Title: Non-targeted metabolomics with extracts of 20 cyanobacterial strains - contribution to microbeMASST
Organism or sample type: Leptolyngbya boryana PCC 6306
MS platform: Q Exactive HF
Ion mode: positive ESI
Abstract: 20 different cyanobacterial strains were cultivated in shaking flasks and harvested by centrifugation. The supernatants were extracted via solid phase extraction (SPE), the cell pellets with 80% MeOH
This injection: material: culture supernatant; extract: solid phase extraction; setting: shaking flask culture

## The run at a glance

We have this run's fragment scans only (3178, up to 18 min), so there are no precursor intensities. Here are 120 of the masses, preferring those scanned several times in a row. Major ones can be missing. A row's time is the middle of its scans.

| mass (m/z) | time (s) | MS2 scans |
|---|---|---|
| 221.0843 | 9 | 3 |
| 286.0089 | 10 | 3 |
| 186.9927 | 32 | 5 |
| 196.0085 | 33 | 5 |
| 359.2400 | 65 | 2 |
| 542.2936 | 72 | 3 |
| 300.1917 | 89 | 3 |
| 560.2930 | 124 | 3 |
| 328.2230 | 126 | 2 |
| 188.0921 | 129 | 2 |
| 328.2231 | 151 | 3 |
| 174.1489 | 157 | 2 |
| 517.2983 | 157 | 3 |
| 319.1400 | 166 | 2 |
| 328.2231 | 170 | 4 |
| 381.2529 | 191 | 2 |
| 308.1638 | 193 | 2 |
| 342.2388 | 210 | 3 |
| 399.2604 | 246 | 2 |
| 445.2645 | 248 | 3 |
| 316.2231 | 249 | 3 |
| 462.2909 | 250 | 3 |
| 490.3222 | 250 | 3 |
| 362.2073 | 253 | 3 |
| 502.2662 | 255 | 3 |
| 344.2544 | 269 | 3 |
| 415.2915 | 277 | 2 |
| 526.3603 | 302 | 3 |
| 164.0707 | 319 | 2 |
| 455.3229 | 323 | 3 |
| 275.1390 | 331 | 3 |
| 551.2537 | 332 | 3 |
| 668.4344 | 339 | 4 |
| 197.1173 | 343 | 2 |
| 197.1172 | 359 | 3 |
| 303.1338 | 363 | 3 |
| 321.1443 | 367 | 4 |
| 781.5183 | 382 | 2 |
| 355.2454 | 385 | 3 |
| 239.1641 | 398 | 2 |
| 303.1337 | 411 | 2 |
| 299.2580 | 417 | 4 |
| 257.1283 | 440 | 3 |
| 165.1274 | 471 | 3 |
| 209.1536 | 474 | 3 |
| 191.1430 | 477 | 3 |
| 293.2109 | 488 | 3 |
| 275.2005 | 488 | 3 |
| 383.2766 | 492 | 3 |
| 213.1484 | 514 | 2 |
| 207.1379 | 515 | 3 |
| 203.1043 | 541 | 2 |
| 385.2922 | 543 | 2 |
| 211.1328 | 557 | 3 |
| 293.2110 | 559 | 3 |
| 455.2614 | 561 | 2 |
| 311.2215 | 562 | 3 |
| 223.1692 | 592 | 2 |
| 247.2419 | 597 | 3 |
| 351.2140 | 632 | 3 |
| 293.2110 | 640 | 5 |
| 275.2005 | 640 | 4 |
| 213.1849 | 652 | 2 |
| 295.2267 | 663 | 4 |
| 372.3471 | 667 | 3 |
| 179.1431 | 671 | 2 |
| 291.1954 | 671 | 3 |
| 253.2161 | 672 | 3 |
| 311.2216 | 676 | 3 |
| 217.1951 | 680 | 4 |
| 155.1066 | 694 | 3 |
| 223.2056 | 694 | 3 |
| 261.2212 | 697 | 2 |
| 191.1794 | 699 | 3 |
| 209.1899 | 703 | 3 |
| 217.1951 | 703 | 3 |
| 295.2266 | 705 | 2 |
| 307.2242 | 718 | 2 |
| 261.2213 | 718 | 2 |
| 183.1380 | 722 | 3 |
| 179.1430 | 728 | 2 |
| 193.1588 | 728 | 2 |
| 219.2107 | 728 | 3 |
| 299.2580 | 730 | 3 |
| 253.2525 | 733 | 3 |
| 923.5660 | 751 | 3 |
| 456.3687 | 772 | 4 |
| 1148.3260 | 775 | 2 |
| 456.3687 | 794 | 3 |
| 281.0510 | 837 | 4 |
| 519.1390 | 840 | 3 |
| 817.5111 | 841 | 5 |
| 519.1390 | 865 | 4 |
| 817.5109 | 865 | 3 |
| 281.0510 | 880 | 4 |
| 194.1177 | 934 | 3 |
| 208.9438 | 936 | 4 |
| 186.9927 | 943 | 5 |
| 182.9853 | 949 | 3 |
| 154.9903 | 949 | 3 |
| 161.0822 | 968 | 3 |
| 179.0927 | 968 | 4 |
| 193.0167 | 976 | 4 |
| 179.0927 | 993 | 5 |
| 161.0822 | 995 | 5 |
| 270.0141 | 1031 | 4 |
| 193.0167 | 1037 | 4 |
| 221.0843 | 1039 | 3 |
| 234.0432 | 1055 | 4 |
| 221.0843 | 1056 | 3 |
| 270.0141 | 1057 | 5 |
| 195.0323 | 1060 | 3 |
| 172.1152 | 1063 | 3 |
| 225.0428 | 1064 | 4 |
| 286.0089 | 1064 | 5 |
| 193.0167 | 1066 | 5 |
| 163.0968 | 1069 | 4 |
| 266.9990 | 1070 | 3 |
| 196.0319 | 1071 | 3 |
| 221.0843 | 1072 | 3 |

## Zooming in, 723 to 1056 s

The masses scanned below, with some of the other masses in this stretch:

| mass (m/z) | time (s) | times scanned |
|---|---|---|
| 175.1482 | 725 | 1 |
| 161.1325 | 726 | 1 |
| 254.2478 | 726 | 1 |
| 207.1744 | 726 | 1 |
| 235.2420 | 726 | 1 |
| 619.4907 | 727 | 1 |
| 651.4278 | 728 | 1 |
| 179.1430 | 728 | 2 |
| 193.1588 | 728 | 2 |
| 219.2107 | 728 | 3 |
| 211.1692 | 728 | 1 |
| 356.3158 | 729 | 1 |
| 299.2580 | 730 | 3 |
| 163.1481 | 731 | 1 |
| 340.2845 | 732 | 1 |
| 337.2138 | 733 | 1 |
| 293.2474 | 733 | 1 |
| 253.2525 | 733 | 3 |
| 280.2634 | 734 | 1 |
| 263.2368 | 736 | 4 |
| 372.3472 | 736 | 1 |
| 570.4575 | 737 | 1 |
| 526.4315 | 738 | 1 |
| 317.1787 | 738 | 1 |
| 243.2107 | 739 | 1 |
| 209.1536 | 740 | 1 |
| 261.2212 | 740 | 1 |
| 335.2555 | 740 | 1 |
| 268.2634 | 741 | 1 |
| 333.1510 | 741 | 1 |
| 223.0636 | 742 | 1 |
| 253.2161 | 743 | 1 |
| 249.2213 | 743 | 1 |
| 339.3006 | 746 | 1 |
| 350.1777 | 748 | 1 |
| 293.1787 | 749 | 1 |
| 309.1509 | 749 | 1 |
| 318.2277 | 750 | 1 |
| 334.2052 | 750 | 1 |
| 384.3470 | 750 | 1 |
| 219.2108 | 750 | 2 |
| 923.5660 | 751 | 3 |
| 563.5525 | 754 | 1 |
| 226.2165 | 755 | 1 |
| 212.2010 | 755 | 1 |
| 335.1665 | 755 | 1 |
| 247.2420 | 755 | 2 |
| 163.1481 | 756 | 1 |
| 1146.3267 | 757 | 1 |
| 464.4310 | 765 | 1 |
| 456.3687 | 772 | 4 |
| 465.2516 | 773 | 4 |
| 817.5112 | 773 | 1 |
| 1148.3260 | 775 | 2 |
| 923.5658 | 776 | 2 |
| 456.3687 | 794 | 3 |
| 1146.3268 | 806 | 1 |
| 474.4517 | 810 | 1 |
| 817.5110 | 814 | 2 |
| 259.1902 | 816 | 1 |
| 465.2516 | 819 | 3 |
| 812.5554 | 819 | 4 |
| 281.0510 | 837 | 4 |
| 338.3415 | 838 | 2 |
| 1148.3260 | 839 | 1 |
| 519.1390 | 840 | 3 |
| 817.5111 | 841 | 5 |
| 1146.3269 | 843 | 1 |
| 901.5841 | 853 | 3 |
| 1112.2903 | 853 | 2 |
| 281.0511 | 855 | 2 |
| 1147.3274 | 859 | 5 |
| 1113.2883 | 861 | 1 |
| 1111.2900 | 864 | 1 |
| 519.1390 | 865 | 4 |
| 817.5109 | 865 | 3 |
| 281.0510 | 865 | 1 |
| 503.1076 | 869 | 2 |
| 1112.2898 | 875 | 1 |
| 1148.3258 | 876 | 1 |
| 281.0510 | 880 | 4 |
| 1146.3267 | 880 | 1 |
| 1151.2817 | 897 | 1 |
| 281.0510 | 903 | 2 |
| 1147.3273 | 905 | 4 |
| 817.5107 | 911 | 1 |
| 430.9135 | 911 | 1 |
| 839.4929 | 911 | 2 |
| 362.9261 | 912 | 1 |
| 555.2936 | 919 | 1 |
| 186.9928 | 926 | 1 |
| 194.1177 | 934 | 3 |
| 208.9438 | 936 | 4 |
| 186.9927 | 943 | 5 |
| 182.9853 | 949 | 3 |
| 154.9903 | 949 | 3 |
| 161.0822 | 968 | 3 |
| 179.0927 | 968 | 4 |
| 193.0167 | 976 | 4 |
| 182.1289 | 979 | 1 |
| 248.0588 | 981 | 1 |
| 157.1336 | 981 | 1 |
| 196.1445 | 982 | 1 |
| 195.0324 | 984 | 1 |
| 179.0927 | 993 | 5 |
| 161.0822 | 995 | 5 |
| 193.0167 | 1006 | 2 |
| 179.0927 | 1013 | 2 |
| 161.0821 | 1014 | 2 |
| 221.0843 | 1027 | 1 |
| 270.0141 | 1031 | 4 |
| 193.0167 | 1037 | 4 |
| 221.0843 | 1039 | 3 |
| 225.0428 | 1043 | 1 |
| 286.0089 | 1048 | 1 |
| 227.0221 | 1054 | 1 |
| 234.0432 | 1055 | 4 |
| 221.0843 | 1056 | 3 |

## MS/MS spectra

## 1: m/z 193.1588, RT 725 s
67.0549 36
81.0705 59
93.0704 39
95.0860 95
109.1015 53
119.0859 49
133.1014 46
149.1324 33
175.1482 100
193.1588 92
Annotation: Level 3: related to the [M+H-2H2O]+ ion of 12-Hydroxy lauric acid, O=C(O)CCCCCCCCCCCO, with +C (+12.0000 Da). Ion formula C13H21O+.
Peak formulas, by exact mass: 193.1588 = C13H21O+ (precursor); 175.1482 = C13H19+ (H2O lost); 149.1324 = C11H17+ (C2H4O lost); 133.1014 = C10H13+ (C3H8O lost); 119.0859 = C9H11+ (C4H10O lost); 109.1015 = C8H13+ (C5H8O lost); 95.0860 = C7H11+ (C6H10O lost); 93.0704 = C7H9+; 81.0705 = C6H9+; 67.0549 = C5H7+

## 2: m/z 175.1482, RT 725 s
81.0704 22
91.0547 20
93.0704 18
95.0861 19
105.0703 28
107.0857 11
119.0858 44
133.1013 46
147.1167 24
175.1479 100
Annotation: The ion is C13H19+. May be an in-source fragment. Estimated probability 1.00.
Peak formulas, by exact mass: 175.1479 = C13H19+ (precursor); 147.1167 = C11H15+ (C2H4 lost); 133.1013 = C10H13+ (C3H6 lost); 119.0858 = C9H11+ (C4H8 lost); 107.0857 = C8H11+ (C5H8 lost); 105.0703 = C8H9+ (C5H10 lost); 95.0861 = C7H11+ (C6H8 lost); 93.0704 = C7H9+ (C6H10 lost); 91.0547 = C7H7+ (C6H12 lost); 81.0704 = C6H9+ (C7H10 lost)

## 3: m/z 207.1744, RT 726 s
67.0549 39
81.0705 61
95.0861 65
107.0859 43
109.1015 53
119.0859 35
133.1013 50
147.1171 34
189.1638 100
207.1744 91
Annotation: The ion is C14H23O+. Estimated probability 1.00.
Peak formulas, by exact mass: 207.1744 = C14H23O+ (precursor); 189.1638 = C14H21+ (H2O lost); 147.1171 = C11H15+ (C3H8O lost); 133.1013 = C10H13+ (C4H10O lost); 119.0859 = C9H11+ (C5H12O lost); 109.1015 = C8H13+ (C6H10O lost); 107.0859 = C8H11+; 95.0861 = C7H11+; 81.0705 = C6H9+; 67.0549 = C5H7+

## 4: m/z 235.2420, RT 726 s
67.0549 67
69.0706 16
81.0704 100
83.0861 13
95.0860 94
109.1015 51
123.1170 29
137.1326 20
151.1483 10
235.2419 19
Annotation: The ion is C17H31+. Estimated probability 1.00.
Peak formulas, by exact mass: 235.2419 = C17H31+ (precursor); 151.1483 = C11H19+ (C6H12 lost); 137.1326 = C10H17+ (C7H14 lost); 123.1170 = C9H15+; 109.1015 = C8H13+; 95.0860 = C7H11+; 83.0861 = C6H11+; 81.0704 = C6H9+; 69.0706 = C5H9+; 67.0549 = C5H7+
Chance of each structure: heptadeca-8,10-dien-7-ol, CCCCCCC=CC=CC(O)CCCCCC as [M+H-H2O]+: 14%; heptadeca-9,11-dien-8-ol, CCCCCC=CC=CC(O)CCCCCCC as [M+H-H2O]+: 14%; heptadeca-7,9-dien-6-ol, CCCCCCCC=CC=CC(O)CCCCC as [M+H-H2O]+: 13%; 3Z,6Z,9Z-Heptadecatriene, CCC=CCC=CCC=CCCCCCCC as [M+H]+: 8%; none of these: 51%

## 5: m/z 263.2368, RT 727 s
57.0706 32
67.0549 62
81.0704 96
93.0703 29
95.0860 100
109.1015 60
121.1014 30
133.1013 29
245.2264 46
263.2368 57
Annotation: The ion is C18H31O+. Estimated probability 1.00.
Peak formulas, by exact mass: 263.2368 = C18H31O+ (precursor); 245.2264 = C18H29+ (H2O lost); 133.1013 = C10H13+; 121.1014 = C9H13+; 109.1015 = C8H13+; 95.0860 = C7H11+; 93.0703 = C7H9+; 81.0704 = C6H9+; 67.0549 = C5H7+; 57.0706 = C4H9+

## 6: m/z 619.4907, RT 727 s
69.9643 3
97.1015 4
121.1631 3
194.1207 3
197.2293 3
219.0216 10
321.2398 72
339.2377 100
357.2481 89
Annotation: The ion is C36H68NaO6+. Another ion of the same compound would help confirm this. Much of the strong signal is not assigned to this ion.

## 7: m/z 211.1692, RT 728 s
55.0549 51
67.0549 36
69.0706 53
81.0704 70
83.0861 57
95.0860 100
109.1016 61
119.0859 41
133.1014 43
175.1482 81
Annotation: Probably FA 13:1;O, C13H24O3, as [M+H-H2O]+. Estimated probability 0.74.
Peak formulas, by exact mass: 175.1482 = C13H19+ (2 H2O lost); 133.1014 = C10H13+; 109.1016 = C8H13+; 95.0860 = C7H11+; 83.0861 = C6H11+; 81.0704 = C6H9+; 69.0706 = C5H9+; 67.0549 = C5H7+; 55.0549 = C4H7+

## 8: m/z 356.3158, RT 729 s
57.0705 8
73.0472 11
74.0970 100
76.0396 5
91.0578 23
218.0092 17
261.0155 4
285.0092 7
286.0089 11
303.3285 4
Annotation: The ion is C21H42NO3+. Estimated probability 0.99.
Peak formulas, by exact mass: 76.0396 = C2H6NO2+; 74.0970 = C4H12N+; 57.0705 = C4H9+

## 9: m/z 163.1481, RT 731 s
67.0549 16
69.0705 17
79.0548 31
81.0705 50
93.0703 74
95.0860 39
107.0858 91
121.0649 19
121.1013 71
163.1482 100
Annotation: The ion is C12H19+. Estimated probability 1.00.
Peak formulas, by exact mass: 163.1482 = C12H19+ (precursor); 121.1013 = C9H13+ (C3H6 lost); 107.0858 = C8H11+ (C4H8 lost); 95.0860 = C7H11+ (C5H8 lost); 93.0703 = C7H9+ (C5H10 lost); 81.0705 = C6H9+ (C6H10 lost); 79.0548 = C6H7+ (C6H12 lost); 69.0705 = C5H9+ (C7H10 lost); 67.0549 = C5H7+ (C7H12 lost)

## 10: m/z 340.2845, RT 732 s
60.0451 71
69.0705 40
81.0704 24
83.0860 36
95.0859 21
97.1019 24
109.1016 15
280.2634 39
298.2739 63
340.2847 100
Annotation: C20H38NO3+; most likely C20H37NO3 as [M+H]+. No structure assigned. Estimated probability 0.79.
Peak formulas, by exact mass: 340.2847 = C20H38NO3+ (precursor); 298.2739 = C18H36NO2+ (C2H2O lost); 280.2634 = C18H34NO+ (C2H4O2 lost); 109.1016 = C8H13+; 97.1019 = C7H13+; 95.0859 = C7H11+; 83.0860 = C6H11+; 81.0704 = C6H9+; 69.0705 = C5H9+; 60.0451 = C2H6NO+

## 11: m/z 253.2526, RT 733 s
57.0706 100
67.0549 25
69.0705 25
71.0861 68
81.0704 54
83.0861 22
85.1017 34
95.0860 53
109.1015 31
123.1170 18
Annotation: The ion is C17H33O+. Estimated probability 1.00.
Peak formulas, by exact mass: 123.1170 = C9H15+; 109.1015 = C8H13+; 95.0860 = C7H11+; 85.1017 = C6H13+; 83.0861 = C6H11+; 81.0704 = C6H9+; 71.0861 = C5H11+; 69.0705 = C5H9+; 67.0549 = C5H7+; 57.0706 = C4H9+

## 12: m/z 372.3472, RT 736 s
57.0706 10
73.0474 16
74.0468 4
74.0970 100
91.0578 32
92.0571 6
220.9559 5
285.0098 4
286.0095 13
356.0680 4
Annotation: Tentative composition C22H46NO3+. Estimated probability 0.62.
Peak formulas, by exact mass: 74.0970 = C4H12N+; 57.0706 = C4H9+

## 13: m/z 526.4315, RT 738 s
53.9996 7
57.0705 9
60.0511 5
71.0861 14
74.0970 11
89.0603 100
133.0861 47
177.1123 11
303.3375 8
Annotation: Tentatively CCCCCCCCCCCCCOCCOCCOCCOCCOCCOCCOCCO or a related isomer (C27H56O8, [M+NH4]+). Estimated probability 0.68. Likely class: Organooxygen compounds.
Peak formulas, by exact mass: 71.0861 = C5H11+; 57.0705 = C4H9+

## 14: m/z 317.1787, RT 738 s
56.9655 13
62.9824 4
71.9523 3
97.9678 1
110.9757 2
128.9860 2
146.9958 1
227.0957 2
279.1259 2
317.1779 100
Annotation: Reads as calcium adduct ion (CaC18H29O2+). Estimated probability 0.93.

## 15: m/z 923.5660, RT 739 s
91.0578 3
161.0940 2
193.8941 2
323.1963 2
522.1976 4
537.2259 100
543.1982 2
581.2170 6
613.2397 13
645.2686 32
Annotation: C56H76N4NaO6+; most likely C56H76N4O6 as [M+Na]+. No structure assigned. Another ion of the same compound would help confirm this. Estimated probability 0.87.
Peak formulas, by exact mass: 645.2686 = C36H38N4NaO6+; 581.2170 = C34H30N4NaO4+; 537.2259 = C32H34NaO6+

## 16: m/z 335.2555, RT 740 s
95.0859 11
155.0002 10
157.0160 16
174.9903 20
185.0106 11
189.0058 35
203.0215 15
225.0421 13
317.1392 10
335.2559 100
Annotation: The ion is C19H36NaO3+. Another ion of the same compound would help confirm this.

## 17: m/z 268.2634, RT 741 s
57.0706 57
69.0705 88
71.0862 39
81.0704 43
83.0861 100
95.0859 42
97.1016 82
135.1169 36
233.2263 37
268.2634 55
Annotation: The ion is C17H34NO+. Estimated probability 1.00.
Peak formulas, by exact mass: 268.2634 = C17H34NO+ (precursor); 233.2263 = C17H29+ (H2O + NH3 lost); 135.1169 = C10H15+; 97.1016 = C7H13+; 95.0859 = C7H11+; 83.0861 = C6H11+; 81.0704 = C6H9+; 71.0862 = C5H11+; 69.0705 = C5H9+; 57.0706 = C4H9+

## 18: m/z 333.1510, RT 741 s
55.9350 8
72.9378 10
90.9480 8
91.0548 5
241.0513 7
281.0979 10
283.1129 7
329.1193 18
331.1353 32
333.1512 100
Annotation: Low-mass fragments fit 91.0548 C7H7+. Possible markers: 91.0548 (benzyl or tropylium).

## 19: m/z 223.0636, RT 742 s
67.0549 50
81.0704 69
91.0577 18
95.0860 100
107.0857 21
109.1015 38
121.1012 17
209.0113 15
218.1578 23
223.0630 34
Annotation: Low-mass fragments fit 107.0857 C8H11+, 95.0860 C7H11+, 81.0704 C6H9+, 67.0549 C5H7+.

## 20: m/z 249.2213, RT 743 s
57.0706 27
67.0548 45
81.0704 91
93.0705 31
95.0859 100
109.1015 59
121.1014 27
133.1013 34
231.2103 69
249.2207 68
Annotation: The ion is C17H29O+. Estimated probability 1.00.
Peak formulas, by exact mass: 249.2207 = C17H29O+ (precursor); 133.1013 = C10H13+; 121.1014 = C9H13+; 109.1015 = C8H13+; 95.0859 = C7H11+; 93.0705 = C7H9+; 81.0704 = C6H9+; 67.0548 = C5H7+; 57.0706 = C4H9+

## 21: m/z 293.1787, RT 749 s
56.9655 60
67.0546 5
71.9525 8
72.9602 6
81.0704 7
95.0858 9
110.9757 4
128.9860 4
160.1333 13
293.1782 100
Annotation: Reads as inorganic or metal-containing ion. Estimated probability 0.80.

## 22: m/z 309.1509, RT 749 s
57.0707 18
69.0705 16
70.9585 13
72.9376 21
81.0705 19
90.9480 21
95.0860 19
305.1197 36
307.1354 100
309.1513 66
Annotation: Low-mass fragments fit 95.0860 C7H11+, 81.0705 C6H9+, 69.0705 C5H9+.

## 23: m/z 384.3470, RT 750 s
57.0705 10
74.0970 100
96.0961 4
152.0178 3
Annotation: The ion is C23H46NO3+. Estimated probability 0.99.
Peak formulas, by exact mass: 74.0970 = C4H12N+; 57.0705 = C4H9+

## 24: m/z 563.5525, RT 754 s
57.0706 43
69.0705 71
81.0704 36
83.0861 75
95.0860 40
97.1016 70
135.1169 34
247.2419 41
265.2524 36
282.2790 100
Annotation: The ion is C36H71N2O2+. Estimated probability 1.00.
Peak formulas, by exact mass: 282.2790 = C18H36NO+; 265.2524 = C18H33O+; 247.2419 = C18H31+; 135.1169 = C10H15+; 97.1016 = C7H13+; 95.0860 = C7H11+; 83.0861 = C6H11+; 81.0704 = C6H9+; 69.0705 = C5H9+; 57.0706 = C4H9+

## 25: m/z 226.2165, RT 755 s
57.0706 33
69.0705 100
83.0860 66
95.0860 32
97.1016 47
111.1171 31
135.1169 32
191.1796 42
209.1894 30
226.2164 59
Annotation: Level 3: related to FA 18:1 amide, with -C4H8 (-56.0626 Da). Likely C14H27NO, observed as [M+H]+. Most simply C4H8 fewer (shorter chain), position undetermined.
Peak formulas, by exact mass: 226.2164 = C14H28NO+ (precursor); 191.1796 = C14H23+ (H2O + NH3 lost); 111.1171 = C8H15+; 97.1016 = C7H13+; 95.0860 = C7H11+; 83.0860 = C6H11+; 69.0705 = C5H9+; 57.0706 = C4H9+

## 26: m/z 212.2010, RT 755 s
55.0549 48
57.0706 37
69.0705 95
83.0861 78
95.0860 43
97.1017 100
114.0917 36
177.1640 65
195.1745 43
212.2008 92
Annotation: The ion is C13H26NO+. Estimated probability 1.00.
Peak formulas, by exact mass: 212.2008 = C13H26NO+ (precursor); 195.1745 = C13H23O+ (NH3 lost); 177.1640 = C13H21+ (H2O + NH3 lost); 114.0917 = C6H12NO+ (C7H14 lost); 97.1017 = C7H13+; 95.0860 = C7H11+; 83.0861 = C6H11+; 69.0705 = C5H9+; 57.0706 = C4H9+; 55.0549 = C4H7+

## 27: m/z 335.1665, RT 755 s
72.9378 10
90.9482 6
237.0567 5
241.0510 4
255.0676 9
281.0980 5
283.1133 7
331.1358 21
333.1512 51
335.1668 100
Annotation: Reads as iron adduct ion (FeC18H31O2+). Estimated probability 0.76.

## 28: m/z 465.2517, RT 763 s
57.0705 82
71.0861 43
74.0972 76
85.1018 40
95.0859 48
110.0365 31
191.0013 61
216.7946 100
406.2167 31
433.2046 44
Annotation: Low-mass fragments fit 95.0859 C7H11+, 85.1018 C6H13+, 71.0861 C5H11+, 57.0705 C4H9+.

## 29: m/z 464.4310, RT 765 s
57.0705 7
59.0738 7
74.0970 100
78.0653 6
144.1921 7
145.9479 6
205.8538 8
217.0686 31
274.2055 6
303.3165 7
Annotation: Low-mass fragments fit 74.0970 C4H12N+, 57.0705 C4H9+.

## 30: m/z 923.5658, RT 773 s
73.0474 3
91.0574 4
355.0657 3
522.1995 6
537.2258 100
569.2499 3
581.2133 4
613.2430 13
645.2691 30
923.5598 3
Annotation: C56H76N4NaO6+; most likely C56H76N4O6 as [M+Na]+. No structure assigned. Estimated probability 0.87. Likely class: Tetrapyrroles and derivatives. Another ion of the same compound would help confirm this.
Peak formulas, by exact mass: 923.5598 = C56H76N4NaO6+ (precursor); 645.2691 = C36H38N4NaO6+; 613.2430 = C35H34N4NaO5+; 537.2258 = C32H34NaO6+

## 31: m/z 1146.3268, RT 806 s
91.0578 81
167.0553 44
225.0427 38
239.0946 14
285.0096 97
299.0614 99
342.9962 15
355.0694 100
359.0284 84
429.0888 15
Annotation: Reads as siloxane background ion. Estimated probability 0.95.

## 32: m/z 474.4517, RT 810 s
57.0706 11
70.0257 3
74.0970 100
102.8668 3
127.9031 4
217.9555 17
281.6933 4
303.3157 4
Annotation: Tentative composition C28H60NO4+. A better scan would help confirm this. Estimated probability 0.86.
Peak formulas, by exact mass: 57.0706 = C4H9+

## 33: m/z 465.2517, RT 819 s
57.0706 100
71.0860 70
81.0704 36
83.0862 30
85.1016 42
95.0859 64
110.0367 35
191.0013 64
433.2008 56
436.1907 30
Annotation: Low-mass fragments fit 95.0859 C7H11+, 85.1016 C6H13+, 83.0862 C6H11+, 81.0704 C6H9+, 71.0860 C5H11+.

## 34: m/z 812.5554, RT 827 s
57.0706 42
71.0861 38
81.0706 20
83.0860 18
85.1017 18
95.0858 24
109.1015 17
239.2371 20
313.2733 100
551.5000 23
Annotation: Probably SQDG 32:0, C41H78O12S, as [M+NH4]+. Estimated probability 0.84.
Peak formulas, by exact mass: 239.2371 = C16H31O+; 109.1015 = C8H13+; 95.0858 = C7H11+; 85.1017 = C6H13+; 83.0860 = C6H11+; 81.0706 = C6H9+; 71.0861 = C5H11+; 57.0706 = C4H9+

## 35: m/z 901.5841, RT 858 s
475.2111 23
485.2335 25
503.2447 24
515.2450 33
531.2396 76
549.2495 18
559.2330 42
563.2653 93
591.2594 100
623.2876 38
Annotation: C56H77N4O6+; most likely C56H76N4O6 as [M+H]+. No structure assigned. Estimated probability 0.94.
Peak formulas, by exact mass: 623.2876 = C36H39N4O6+; 563.2653 = C34H35N4O4+; 531.2396 = C33H31N4O3+; 485.2335 = C31H33O5+; 475.2111 = C27H29N3O5+•

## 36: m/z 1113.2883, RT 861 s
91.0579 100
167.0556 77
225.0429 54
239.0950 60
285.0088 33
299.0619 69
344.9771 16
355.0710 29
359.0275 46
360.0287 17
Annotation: Reads as siloxane background ion. Estimated probability 0.95.

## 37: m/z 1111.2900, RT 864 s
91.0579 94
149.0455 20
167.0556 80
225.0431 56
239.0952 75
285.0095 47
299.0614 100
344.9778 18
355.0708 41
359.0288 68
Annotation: Reads as siloxane background ion. Estimated probability 0.95.

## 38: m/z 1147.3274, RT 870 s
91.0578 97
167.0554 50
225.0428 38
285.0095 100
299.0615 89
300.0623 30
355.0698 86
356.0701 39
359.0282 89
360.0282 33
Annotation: Reads as siloxane background ion. Estimated probability 0.95.

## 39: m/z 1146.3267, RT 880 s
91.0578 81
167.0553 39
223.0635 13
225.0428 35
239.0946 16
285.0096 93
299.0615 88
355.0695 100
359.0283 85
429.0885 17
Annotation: Reads as siloxane background ion. Estimated probability 0.95.

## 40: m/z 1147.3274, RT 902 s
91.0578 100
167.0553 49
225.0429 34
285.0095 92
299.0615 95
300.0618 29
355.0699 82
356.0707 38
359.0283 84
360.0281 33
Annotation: Reads as siloxane background ion. Estimated probability 0.95.

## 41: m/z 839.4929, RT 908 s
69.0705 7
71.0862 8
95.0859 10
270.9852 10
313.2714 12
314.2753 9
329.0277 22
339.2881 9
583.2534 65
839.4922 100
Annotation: Low-mass fragments fit 95.0859 C7H11+, 71.0862 C5H11+, 69.0705 C5H9+.

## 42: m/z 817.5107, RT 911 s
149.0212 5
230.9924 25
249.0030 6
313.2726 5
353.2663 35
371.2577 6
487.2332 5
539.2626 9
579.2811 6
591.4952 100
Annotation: Probably SQDG 32:0, C41H78O12S, as [M+Na]+. Another ion of the same compound would help confirm this. Estimated probability 0.76.
Peak formulas, by exact mass: 579.2811 = C25H48NaO11S+; 353.2663 = C19H38NaO4+; 149.0212 = C6H6NaO3+

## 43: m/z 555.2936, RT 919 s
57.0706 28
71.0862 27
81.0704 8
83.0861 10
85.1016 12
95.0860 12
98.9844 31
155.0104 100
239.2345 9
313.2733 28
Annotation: Probably LPI 16:0, C25H49O12P, as [M+H-H2O]+. Estimated probability 0.80.
Peak formulas, by exact mass: 155.0104 = C3H8O5P+; 98.9844 = H4O4P+; 95.0860 = C7H11+; 85.1016 = C6H13+; 83.0861 = C6H11+; 81.0704 = C6H9+; 71.0862 = C5H11+; 57.0706 = C4H9+

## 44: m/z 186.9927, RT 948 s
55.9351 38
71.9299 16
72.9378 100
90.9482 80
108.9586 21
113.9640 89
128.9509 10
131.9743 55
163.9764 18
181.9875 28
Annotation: Reads as inorganic or metal-containing ion. Estimated probability 0.80.

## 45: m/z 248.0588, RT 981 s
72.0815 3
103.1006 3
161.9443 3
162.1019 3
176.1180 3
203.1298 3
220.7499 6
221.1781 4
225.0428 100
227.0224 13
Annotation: Reads as siloxane background ion. A better scan would help confirm this. Estimated probability 0.93.

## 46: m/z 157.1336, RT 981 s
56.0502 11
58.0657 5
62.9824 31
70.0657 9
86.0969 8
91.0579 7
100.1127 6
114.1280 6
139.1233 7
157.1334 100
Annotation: C8H17N2O+; most likely C8H16N2O as [M+H]+. No structure assigned. Estimated probability 0.78.
Peak formulas, by exact mass: 157.1334 = C8H17N2O+ (precursor); 139.1233 = C8H15N2+ (H2O lost); 114.1280 = C7H16N+ (HNCO lost); 100.1127 = C6H14N+ (C2H3NO lost); 86.0969 = C5H12N+ (C3H5NO lost); 70.0657 = C4H8N+ (C4H9NO lost); 58.0657 = C3H8N+ (C5H9NO lost); 56.0502 = C3H6N+

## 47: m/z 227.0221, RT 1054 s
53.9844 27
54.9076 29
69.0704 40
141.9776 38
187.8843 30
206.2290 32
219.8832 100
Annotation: Reads as inorganic or metal-containing ion. Estimated probability 0.65.

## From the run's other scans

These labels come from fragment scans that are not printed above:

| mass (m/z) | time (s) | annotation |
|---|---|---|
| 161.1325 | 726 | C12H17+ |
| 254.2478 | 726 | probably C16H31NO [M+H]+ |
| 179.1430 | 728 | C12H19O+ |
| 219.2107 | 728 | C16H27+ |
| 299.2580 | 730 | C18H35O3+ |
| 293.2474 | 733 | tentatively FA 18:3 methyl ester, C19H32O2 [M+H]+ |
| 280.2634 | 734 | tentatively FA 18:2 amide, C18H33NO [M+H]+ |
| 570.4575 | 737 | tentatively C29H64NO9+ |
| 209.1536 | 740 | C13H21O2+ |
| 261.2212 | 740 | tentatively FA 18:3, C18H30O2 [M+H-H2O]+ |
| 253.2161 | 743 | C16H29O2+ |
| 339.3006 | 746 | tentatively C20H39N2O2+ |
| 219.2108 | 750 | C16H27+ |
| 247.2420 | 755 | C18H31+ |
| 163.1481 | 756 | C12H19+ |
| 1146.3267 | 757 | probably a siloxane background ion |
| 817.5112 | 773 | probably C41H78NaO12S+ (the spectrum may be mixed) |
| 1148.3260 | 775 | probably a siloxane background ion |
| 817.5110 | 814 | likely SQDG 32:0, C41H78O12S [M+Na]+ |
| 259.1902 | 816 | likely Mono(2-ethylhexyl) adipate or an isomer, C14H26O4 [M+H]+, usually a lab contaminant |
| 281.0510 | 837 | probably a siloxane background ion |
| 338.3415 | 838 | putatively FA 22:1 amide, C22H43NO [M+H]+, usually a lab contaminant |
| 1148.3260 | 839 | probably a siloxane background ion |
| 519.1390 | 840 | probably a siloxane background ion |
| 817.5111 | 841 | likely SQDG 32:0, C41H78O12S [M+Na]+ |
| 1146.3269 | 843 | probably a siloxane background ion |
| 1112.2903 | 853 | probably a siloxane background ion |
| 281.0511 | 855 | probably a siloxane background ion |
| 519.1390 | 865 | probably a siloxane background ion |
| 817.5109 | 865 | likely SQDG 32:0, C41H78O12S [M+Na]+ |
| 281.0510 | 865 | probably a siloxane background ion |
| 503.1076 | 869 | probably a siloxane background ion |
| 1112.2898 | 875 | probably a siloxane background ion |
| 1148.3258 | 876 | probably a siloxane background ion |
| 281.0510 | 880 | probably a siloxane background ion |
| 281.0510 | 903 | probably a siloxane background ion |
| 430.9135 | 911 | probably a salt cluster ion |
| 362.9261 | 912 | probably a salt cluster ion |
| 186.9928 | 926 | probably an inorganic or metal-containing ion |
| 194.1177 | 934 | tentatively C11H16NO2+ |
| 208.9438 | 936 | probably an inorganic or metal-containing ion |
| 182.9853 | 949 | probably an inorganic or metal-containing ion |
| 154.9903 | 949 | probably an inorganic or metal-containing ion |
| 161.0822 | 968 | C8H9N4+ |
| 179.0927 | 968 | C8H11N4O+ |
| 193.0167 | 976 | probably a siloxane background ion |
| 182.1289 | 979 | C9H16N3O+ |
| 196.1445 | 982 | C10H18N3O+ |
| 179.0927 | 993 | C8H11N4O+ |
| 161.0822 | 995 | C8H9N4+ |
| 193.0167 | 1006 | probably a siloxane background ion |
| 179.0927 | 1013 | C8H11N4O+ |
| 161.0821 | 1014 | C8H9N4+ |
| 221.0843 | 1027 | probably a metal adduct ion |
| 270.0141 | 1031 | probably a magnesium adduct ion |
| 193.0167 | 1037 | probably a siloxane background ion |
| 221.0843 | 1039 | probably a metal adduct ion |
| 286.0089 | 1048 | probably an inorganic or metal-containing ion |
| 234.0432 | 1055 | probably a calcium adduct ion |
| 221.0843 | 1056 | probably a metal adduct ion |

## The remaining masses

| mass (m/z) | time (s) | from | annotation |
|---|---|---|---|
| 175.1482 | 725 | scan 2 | C13H19+ |
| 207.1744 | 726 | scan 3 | C14H23O+ |
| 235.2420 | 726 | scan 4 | C17H31+ |
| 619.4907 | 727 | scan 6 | probably C36H68NaO6+ (the spectrum may be mixed) |
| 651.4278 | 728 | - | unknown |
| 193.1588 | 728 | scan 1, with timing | probably [M+H-2H2O]+ of the molecule that gives 211.1692 (likely FA 13:1;O) |
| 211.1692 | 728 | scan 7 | likely FA 13:1;O, C13H24O3 [M+H-H2O]+ |
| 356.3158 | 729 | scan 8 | C21H42NO3+ |
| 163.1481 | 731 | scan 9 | C12H19+ |
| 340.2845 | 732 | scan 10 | probably C20H37NO3 [M+H]+ |
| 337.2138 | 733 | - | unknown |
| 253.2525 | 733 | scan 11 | C17H33O+ |
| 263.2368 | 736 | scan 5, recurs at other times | C18H31O+ (perhaps background, or a peak's tail) |
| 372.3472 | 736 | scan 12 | tentatively C22H46NO3+ |
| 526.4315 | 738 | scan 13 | tentatively CCCCCCCCCCCCCOCCOCCOCCOCCOCCOCCOCCO or an isomer, C27H56O8 [M+NH4]+, usually a lab contaminant |
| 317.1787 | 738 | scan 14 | probably a calcium adduct ion |
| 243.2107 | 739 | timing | probably [M+H-2H2O]+ of the molecule that gives 261.2212 (tentatively FA 18:3) |
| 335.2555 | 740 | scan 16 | probably C19H36NaO3+ |
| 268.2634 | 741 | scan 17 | C17H34NO+ |
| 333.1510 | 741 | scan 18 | unknown |
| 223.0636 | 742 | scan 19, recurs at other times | unknown (perhaps background, or a peak's tail) |
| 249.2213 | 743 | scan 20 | C17H29O+ |
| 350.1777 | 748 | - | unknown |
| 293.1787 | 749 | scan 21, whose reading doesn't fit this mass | unknown |
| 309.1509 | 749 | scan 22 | unknown |
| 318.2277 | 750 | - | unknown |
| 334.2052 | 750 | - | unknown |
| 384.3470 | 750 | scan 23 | C23H46NO3+ |
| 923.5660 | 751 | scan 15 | probably C56H76N4O6 [M+Na]+ |
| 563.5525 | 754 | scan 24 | C36H71N2O2+ |
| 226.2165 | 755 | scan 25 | probably C14H27NO [M+H]+ |
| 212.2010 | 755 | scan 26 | C13H26NO+ |
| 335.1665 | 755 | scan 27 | probably an iron adduct ion |
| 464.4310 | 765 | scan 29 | unknown |
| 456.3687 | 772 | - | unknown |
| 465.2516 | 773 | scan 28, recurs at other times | unknown (perhaps background, or a peak's tail) |
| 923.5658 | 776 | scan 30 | probably C56H76N4O6 [M+Na]+ |
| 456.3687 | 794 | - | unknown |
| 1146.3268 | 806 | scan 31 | probably a siloxane background ion |
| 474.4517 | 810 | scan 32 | tentatively C28H60NO4+ |
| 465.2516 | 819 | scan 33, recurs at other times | unknown (perhaps background, or a peak's tail) |
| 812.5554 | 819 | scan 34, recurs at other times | likely SQDG 32:0, C41H78O12S [M+NH4]+ (perhaps background, or a peak's tail) |
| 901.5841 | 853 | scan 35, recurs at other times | probably C56H76N4O6 [M+H]+ (perhaps background, or a peak's tail) |
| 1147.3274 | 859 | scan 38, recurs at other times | probably a siloxane background ion (perhaps background, or a peak's tail) |
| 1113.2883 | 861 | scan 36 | probably a siloxane background ion |
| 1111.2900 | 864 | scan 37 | probably a siloxane background ion |
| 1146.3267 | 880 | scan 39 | probably a siloxane background ion |
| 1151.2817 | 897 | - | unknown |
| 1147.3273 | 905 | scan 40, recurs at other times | probably a siloxane background ion (perhaps background, or a peak's tail) |
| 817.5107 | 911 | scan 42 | likely SQDG 32:0, C41H78O12S [M+Na]+ |
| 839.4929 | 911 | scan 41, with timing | probably [M+2Na-H]+ of the molecule that gives 817.5107 (likely SQDG 32:0) |
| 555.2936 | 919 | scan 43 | likely LPI 16:0, C25H49O12P [M+H-H2O]+ |
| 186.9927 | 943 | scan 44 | probably an inorganic or metal-containing ion |
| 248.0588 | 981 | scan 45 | probably a siloxane background ion |
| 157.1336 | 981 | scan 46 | probably C8H16N2O [M+H]+ |
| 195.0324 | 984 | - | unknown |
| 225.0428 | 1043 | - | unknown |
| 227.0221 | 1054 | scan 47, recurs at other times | probably an inorganic or metal-containing ion (perhaps background, or a peak's tail) |

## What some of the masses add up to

- At 728 s, 2 masses probably come from one molecule, likely FA 13:1;O (C13H24O3): 211.1692 [M+H-H2O]+ and 193.1588 [M+H-2H2O]+.
- At 740 s, 2 masses probably come from one molecule, tentatively FA 18:3 (C18H30O2): 261.2212 [M+H-H2O]+ and 243.2107 [M+H-2H2O]+.
- At 911 s, 2 masses probably come from one molecule, likely SQDG 32:0 (C41H78O12S): 817.5107 [M+Na]+ and 839.4929 [M+2Na-H]+.